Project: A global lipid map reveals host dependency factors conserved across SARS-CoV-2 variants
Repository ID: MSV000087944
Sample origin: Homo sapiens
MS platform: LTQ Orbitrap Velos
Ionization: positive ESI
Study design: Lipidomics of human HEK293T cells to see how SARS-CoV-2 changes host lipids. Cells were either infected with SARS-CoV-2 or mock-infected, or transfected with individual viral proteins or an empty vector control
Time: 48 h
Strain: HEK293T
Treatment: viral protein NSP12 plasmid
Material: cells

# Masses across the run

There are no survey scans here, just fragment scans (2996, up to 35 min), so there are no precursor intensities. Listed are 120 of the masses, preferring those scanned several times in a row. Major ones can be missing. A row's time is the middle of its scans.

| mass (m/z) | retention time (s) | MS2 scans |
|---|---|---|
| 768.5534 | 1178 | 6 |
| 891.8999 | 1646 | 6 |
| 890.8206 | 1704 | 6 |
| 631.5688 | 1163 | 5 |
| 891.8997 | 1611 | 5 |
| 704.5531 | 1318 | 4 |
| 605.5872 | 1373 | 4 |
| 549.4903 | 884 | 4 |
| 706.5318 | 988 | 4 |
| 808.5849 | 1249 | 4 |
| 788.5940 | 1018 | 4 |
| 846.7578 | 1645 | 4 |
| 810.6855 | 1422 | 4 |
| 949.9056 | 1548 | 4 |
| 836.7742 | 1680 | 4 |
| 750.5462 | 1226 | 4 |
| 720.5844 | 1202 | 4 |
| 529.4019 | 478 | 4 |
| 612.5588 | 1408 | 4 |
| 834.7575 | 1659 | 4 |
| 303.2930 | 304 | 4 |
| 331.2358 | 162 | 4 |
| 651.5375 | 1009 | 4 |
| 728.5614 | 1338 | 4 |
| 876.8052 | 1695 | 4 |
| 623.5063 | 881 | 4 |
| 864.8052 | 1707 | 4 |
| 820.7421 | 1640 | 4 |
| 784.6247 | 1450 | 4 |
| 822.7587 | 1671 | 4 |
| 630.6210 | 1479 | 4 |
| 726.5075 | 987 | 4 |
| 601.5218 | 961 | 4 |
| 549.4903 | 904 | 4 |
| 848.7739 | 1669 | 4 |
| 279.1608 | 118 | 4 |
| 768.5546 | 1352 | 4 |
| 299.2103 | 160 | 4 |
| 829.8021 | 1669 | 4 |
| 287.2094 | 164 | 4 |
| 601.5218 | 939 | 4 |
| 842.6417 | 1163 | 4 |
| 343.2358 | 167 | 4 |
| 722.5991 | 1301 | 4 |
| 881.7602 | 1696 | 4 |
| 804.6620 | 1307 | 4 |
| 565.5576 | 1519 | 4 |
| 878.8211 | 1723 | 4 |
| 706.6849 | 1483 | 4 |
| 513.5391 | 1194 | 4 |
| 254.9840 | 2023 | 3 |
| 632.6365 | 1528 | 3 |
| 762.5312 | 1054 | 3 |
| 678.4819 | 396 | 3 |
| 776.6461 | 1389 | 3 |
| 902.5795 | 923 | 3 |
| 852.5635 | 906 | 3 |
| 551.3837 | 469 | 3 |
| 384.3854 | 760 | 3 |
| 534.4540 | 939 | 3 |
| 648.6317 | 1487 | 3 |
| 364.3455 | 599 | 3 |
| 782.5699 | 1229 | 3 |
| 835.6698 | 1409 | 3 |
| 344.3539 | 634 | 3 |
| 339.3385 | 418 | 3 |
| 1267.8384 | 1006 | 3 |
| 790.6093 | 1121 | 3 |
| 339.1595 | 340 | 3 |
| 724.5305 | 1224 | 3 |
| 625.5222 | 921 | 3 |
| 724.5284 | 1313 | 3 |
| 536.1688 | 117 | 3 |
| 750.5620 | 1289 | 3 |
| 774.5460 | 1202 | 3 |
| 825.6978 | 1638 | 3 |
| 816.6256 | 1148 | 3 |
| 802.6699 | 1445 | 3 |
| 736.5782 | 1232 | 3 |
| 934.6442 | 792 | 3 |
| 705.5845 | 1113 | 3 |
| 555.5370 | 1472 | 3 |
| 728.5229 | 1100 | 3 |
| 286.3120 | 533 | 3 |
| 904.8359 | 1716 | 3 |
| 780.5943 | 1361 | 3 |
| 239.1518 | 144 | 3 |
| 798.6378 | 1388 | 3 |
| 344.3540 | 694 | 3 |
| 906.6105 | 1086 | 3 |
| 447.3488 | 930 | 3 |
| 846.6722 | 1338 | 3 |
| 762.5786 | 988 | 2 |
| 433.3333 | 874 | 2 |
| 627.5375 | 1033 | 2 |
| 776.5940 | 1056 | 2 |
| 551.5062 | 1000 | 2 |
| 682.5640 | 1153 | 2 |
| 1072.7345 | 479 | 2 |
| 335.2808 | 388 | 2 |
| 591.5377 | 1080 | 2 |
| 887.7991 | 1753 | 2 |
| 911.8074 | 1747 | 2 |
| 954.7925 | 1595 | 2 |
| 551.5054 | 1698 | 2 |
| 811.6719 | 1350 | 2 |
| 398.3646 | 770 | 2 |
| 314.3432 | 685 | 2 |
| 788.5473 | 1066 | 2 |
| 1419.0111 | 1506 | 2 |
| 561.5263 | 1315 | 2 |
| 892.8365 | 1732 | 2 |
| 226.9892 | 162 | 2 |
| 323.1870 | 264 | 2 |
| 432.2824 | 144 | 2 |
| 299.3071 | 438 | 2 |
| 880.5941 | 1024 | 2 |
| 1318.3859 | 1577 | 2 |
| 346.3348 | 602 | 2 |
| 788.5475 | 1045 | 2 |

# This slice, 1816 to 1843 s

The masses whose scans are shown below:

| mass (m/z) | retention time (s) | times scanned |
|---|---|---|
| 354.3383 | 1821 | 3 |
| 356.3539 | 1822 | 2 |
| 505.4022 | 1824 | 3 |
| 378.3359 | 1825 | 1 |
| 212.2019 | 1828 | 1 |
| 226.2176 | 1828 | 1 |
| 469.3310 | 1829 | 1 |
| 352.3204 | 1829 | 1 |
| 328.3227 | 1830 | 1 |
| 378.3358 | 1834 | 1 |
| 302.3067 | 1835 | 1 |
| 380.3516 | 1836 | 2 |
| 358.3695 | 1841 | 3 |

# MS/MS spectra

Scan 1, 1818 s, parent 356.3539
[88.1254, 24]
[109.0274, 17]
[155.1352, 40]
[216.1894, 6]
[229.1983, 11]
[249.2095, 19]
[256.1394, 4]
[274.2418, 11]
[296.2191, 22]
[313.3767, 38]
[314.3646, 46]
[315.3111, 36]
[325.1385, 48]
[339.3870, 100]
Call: The ion is C22H46NO2+. Some main peaks are unassigned, so the spectrum may be mixed.

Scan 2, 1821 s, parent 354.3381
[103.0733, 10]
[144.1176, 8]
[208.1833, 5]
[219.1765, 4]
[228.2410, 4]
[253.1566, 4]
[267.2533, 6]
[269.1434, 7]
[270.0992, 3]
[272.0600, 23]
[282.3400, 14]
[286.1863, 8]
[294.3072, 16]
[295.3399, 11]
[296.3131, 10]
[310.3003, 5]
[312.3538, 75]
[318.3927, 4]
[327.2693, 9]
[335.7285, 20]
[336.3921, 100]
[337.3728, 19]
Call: Ion formula probably C22H44NO2+. Some main peaks are unassigned, so the spectrum may be mixed.

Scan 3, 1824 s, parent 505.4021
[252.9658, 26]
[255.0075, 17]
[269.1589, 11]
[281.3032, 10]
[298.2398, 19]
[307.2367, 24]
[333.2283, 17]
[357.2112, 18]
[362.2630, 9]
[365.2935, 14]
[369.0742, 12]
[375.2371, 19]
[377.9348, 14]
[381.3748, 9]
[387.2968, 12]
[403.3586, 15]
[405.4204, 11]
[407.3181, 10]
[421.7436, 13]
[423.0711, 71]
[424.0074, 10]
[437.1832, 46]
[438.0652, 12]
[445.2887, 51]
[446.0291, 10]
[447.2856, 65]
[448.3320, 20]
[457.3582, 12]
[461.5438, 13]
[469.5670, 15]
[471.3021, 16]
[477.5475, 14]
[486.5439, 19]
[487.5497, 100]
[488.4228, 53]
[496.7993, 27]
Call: Ion formula probably C30H53N2O4+. This scan alone may not settle the call. Some main peaks are unassigned, so the spectrum may be mixed.

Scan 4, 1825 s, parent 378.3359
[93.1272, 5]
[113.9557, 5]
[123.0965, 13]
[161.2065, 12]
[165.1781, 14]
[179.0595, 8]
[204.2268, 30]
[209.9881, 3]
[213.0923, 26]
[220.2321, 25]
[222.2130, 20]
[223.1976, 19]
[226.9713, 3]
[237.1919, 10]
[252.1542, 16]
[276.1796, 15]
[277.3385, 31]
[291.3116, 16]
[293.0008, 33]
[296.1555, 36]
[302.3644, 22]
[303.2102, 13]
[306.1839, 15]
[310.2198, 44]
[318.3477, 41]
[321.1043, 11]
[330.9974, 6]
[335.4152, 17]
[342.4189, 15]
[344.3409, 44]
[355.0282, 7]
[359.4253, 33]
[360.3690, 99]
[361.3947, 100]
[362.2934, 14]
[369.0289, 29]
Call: The ion is C22H45NNaO2+. Another ion of the same compound would help confirm this. Some main peaks are unassigned, so the spectrum may be mixed.

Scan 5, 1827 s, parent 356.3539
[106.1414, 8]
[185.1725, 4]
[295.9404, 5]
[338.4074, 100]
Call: The ion is C22H46NO2+. Some main peaks are unassigned, so the spectrum may be mixed.

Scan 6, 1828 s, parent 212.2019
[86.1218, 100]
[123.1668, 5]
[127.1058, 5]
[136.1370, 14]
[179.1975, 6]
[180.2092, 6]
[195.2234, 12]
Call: Ion formula probably C13H26NO+. Some main peaks are unassigned, so the spectrum may be mixed.

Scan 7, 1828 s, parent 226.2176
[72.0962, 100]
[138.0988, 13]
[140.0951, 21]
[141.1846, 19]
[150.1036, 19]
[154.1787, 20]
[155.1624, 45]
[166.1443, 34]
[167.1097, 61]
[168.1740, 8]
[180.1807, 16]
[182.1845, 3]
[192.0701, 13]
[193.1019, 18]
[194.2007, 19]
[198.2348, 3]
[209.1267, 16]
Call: Ion formula probably C14H28NO+. This scan alone may not settle the call. Some main peaks are unassigned, so the spectrum may be mixed.

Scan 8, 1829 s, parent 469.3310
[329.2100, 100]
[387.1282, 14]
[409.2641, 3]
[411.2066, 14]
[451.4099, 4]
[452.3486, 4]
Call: Ion formula probably C28H46NaO4+. Estimated probability 0.76.
Fragment ions:
m/z 329.2100 C19H30NaO3+

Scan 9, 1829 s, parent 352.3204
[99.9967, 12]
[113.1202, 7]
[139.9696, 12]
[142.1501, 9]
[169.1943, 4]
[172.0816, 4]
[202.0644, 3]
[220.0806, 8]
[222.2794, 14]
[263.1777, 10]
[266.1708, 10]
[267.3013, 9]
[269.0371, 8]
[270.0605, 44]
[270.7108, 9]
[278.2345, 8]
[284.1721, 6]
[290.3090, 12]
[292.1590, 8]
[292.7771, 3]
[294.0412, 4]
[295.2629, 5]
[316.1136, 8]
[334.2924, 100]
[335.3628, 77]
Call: Ion formula probably C20H43NNaO2+. Another ion of the same compound would help confirm this. Some main peaks are unassigned, so the spectrum may be mixed.

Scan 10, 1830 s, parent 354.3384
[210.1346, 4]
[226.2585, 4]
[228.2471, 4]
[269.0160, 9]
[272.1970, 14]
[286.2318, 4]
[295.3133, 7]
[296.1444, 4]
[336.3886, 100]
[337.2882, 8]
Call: Ion formula probably C22H44NO2+. Some main peaks are unassigned, so the spectrum may be mixed.

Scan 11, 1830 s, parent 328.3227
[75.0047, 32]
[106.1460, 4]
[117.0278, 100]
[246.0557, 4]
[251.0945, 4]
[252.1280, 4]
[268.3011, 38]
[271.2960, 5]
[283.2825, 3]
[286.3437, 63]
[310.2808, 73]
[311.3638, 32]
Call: Ion formula probably C20H42NO2+. Some main peaks are unassigned, so the spectrum may be mixed.

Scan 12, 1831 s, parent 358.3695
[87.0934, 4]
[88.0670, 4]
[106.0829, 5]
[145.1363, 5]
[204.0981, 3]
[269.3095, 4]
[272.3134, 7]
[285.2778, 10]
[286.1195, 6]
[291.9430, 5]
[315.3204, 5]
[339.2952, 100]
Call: Ion formula probably C22H48NO2+. Some main peaks are unassigned, so the spectrum may be mixed.

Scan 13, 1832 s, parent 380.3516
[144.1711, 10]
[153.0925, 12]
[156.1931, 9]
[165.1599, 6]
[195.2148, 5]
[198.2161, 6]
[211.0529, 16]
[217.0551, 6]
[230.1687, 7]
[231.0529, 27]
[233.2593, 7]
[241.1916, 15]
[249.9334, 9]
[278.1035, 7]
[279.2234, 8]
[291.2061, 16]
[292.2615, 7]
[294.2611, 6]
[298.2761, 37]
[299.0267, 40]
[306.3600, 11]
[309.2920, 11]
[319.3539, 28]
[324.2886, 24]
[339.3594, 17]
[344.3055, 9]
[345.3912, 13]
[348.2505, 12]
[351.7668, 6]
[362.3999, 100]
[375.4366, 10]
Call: Ion formula probably C22H47NNaO2+. Another ion of the same compound would help confirm this. Some main peaks are unassigned, so the spectrum may be mixed.

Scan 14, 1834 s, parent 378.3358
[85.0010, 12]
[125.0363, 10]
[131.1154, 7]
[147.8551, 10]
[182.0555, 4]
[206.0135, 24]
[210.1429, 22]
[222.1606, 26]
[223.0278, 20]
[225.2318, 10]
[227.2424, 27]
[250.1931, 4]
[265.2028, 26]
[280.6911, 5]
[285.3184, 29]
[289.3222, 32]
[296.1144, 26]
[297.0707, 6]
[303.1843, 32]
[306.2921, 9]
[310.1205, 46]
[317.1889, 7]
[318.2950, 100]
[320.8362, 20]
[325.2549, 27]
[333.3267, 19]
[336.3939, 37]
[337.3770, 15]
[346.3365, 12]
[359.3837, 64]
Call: Ion formula probably C22H45NNaO2+. Another ion of the same compound would help confirm this. Some main peaks are unassigned, so the spectrum may be mixed.

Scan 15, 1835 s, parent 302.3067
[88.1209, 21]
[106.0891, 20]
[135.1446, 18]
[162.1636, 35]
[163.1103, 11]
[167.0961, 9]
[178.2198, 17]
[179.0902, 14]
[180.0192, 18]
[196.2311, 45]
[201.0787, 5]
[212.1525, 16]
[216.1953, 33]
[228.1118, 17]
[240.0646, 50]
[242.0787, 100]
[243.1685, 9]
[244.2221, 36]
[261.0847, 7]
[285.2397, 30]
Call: The ion is C18H40NO2+. Some main peaks are unassigned, so the spectrum may be mixed.

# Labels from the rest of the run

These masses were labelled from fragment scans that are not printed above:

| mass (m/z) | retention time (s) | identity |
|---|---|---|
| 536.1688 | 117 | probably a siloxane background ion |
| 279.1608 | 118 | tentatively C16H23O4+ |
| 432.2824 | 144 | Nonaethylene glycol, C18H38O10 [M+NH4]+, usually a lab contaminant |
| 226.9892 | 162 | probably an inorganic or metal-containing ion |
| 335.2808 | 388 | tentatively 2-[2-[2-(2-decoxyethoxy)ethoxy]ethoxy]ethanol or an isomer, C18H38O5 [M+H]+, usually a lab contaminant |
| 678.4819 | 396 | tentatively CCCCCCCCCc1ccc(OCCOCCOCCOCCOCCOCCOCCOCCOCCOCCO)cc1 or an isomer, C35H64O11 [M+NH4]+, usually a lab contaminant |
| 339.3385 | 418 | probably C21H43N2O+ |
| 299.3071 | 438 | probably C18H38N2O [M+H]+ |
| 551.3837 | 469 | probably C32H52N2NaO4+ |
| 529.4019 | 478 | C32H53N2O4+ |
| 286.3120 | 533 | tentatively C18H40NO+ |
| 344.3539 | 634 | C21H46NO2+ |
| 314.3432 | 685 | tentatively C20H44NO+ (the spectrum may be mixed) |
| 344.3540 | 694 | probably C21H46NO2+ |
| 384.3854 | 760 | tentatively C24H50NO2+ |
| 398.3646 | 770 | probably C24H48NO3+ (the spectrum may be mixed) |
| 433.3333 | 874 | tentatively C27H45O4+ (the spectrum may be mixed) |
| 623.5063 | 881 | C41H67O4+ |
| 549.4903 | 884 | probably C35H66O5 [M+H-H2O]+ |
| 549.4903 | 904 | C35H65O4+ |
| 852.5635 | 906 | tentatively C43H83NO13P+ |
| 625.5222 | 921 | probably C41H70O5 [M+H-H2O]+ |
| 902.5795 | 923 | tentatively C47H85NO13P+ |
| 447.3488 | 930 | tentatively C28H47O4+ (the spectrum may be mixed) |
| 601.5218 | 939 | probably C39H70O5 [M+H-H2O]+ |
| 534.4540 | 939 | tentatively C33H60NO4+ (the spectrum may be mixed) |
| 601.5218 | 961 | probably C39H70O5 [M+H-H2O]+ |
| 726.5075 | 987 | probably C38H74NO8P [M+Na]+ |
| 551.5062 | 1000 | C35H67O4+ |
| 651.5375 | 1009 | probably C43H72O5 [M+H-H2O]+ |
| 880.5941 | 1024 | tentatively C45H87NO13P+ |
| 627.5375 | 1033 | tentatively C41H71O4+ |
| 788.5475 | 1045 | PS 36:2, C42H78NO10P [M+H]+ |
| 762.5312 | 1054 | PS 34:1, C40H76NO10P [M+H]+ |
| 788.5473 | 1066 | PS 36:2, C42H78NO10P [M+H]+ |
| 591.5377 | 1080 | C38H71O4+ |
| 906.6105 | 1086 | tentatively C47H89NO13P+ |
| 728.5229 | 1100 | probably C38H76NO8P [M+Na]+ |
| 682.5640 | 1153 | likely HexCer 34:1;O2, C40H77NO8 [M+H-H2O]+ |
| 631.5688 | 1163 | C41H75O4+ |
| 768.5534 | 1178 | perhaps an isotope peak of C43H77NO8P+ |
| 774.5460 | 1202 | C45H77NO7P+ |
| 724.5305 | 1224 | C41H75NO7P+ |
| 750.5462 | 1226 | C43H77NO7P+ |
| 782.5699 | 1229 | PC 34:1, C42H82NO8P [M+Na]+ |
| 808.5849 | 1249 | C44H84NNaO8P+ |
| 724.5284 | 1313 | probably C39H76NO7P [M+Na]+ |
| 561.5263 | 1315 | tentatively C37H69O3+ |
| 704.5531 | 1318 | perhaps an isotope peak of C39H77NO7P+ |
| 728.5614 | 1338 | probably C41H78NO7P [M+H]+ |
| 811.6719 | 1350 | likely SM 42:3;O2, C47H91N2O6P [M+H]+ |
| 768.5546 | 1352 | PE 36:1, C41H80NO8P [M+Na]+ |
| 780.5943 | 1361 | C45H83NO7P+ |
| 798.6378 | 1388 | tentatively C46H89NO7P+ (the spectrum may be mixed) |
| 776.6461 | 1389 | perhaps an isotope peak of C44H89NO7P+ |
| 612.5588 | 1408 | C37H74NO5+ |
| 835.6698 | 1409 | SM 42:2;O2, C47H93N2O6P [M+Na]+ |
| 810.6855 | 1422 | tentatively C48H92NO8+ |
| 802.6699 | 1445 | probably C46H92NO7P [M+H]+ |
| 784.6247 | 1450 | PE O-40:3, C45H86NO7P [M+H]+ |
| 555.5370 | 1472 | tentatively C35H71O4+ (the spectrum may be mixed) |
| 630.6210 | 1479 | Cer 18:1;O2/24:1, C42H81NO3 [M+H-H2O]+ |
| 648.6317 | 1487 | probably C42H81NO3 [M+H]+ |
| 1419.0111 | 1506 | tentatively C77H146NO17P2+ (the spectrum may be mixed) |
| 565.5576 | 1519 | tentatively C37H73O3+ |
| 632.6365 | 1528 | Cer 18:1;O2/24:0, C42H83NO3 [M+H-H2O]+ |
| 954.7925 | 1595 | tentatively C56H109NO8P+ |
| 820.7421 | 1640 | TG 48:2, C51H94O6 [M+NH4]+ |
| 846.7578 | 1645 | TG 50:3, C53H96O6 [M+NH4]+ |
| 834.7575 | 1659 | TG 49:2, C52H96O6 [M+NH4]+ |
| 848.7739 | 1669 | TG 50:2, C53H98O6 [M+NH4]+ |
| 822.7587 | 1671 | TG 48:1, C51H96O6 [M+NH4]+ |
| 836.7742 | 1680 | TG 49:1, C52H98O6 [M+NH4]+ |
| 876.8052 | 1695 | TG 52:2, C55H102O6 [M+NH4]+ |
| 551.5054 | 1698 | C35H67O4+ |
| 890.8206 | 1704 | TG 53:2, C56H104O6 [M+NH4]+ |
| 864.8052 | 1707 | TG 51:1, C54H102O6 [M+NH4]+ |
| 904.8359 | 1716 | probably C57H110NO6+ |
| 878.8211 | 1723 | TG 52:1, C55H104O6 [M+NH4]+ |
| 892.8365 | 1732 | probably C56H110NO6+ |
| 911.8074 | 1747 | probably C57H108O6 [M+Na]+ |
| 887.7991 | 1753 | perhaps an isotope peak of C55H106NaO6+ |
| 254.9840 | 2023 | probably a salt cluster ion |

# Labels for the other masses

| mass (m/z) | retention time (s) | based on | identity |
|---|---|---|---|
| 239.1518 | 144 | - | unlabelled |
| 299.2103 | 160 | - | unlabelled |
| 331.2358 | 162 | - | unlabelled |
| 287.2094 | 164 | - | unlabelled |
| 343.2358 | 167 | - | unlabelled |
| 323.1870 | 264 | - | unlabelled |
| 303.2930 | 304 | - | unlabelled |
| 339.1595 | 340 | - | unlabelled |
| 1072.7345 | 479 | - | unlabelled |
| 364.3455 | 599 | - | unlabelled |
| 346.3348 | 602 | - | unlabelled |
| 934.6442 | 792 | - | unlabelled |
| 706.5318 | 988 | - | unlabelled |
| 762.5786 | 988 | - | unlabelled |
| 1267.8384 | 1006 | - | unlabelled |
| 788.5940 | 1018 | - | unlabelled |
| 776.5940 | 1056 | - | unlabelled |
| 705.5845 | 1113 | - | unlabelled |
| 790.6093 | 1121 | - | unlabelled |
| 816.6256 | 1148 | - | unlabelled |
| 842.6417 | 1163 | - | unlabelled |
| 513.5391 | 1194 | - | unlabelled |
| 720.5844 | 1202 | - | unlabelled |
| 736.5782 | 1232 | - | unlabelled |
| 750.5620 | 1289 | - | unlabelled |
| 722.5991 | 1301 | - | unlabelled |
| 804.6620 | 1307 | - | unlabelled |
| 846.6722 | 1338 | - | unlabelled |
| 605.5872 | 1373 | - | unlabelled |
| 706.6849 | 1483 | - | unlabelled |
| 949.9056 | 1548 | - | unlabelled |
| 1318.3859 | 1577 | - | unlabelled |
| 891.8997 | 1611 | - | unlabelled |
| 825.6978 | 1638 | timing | probably [M+Na]+ of the molecule that gives 820.7421 (TG 48:2) |
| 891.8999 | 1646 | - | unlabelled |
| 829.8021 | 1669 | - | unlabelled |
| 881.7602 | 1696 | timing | probably [M+Na]+ of the molecule that gives 876.8052 (TG 52:2) |
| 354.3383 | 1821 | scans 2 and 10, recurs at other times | tentatively C22H44NO2+ (the spectrum may be mixed) (perhaps background, or a peak's tail) |
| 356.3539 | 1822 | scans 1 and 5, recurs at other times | probably C22H46NO2+ (the spectrum may be mixed) (perhaps background, or a peak's tail) |
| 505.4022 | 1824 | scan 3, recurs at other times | tentatively C30H53N2O4+ (the spectrum may be mixed) (perhaps background, or a peak's tail) |
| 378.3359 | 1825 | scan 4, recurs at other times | probably C22H45NNaO2+ (the spectrum may be mixed) (perhaps background, or a peak's tail) |
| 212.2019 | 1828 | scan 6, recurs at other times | tentatively C13H26NO+ (the spectrum may be mixed) (perhaps background, or a peak's tail) |
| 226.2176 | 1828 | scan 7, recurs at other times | tentatively C14H28NO+ (the spectrum may be mixed) (perhaps background, or a peak's tail) |
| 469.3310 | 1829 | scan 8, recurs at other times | tentatively C28H46NaO4+ (perhaps background, or a peak's tail) |
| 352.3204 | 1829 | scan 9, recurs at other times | tentatively C20H43NNaO2+ (the spectrum may be mixed) (perhaps background, or a peak's tail) |
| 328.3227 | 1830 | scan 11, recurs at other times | tentatively C20H42NO2+ (the spectrum may be mixed) (perhaps background, or a peak's tail) |
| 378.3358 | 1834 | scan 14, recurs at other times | tentatively C22H45NNaO2+ (the spectrum may be mixed) (perhaps background, or a peak's tail) |
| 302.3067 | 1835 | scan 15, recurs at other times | probably C18H40NO2+ (the spectrum may be mixed) (perhaps background, or a peak's tail) |
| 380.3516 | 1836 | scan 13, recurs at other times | tentatively C22H47NNaO2+ (the spectrum may be mixed) (perhaps background, or a peak's tail) |
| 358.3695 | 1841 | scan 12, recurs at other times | tentatively C22H48NO2+ (the spectrum may be mixed) (perhaps background, or a peak's tail) |

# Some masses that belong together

- At 1640 s, 2 masses probably come from one molecule, TG 48:2 (C51H94O6): 820.7421 [M+NH4]+ and 825.6978 [M+Na]+.
- At 1695 s, 2 masses probably come from one molecule, TG 52:2 (C55H102O6): 876.8052 [M+NH4]+ and 881.7602 [M+Na]+.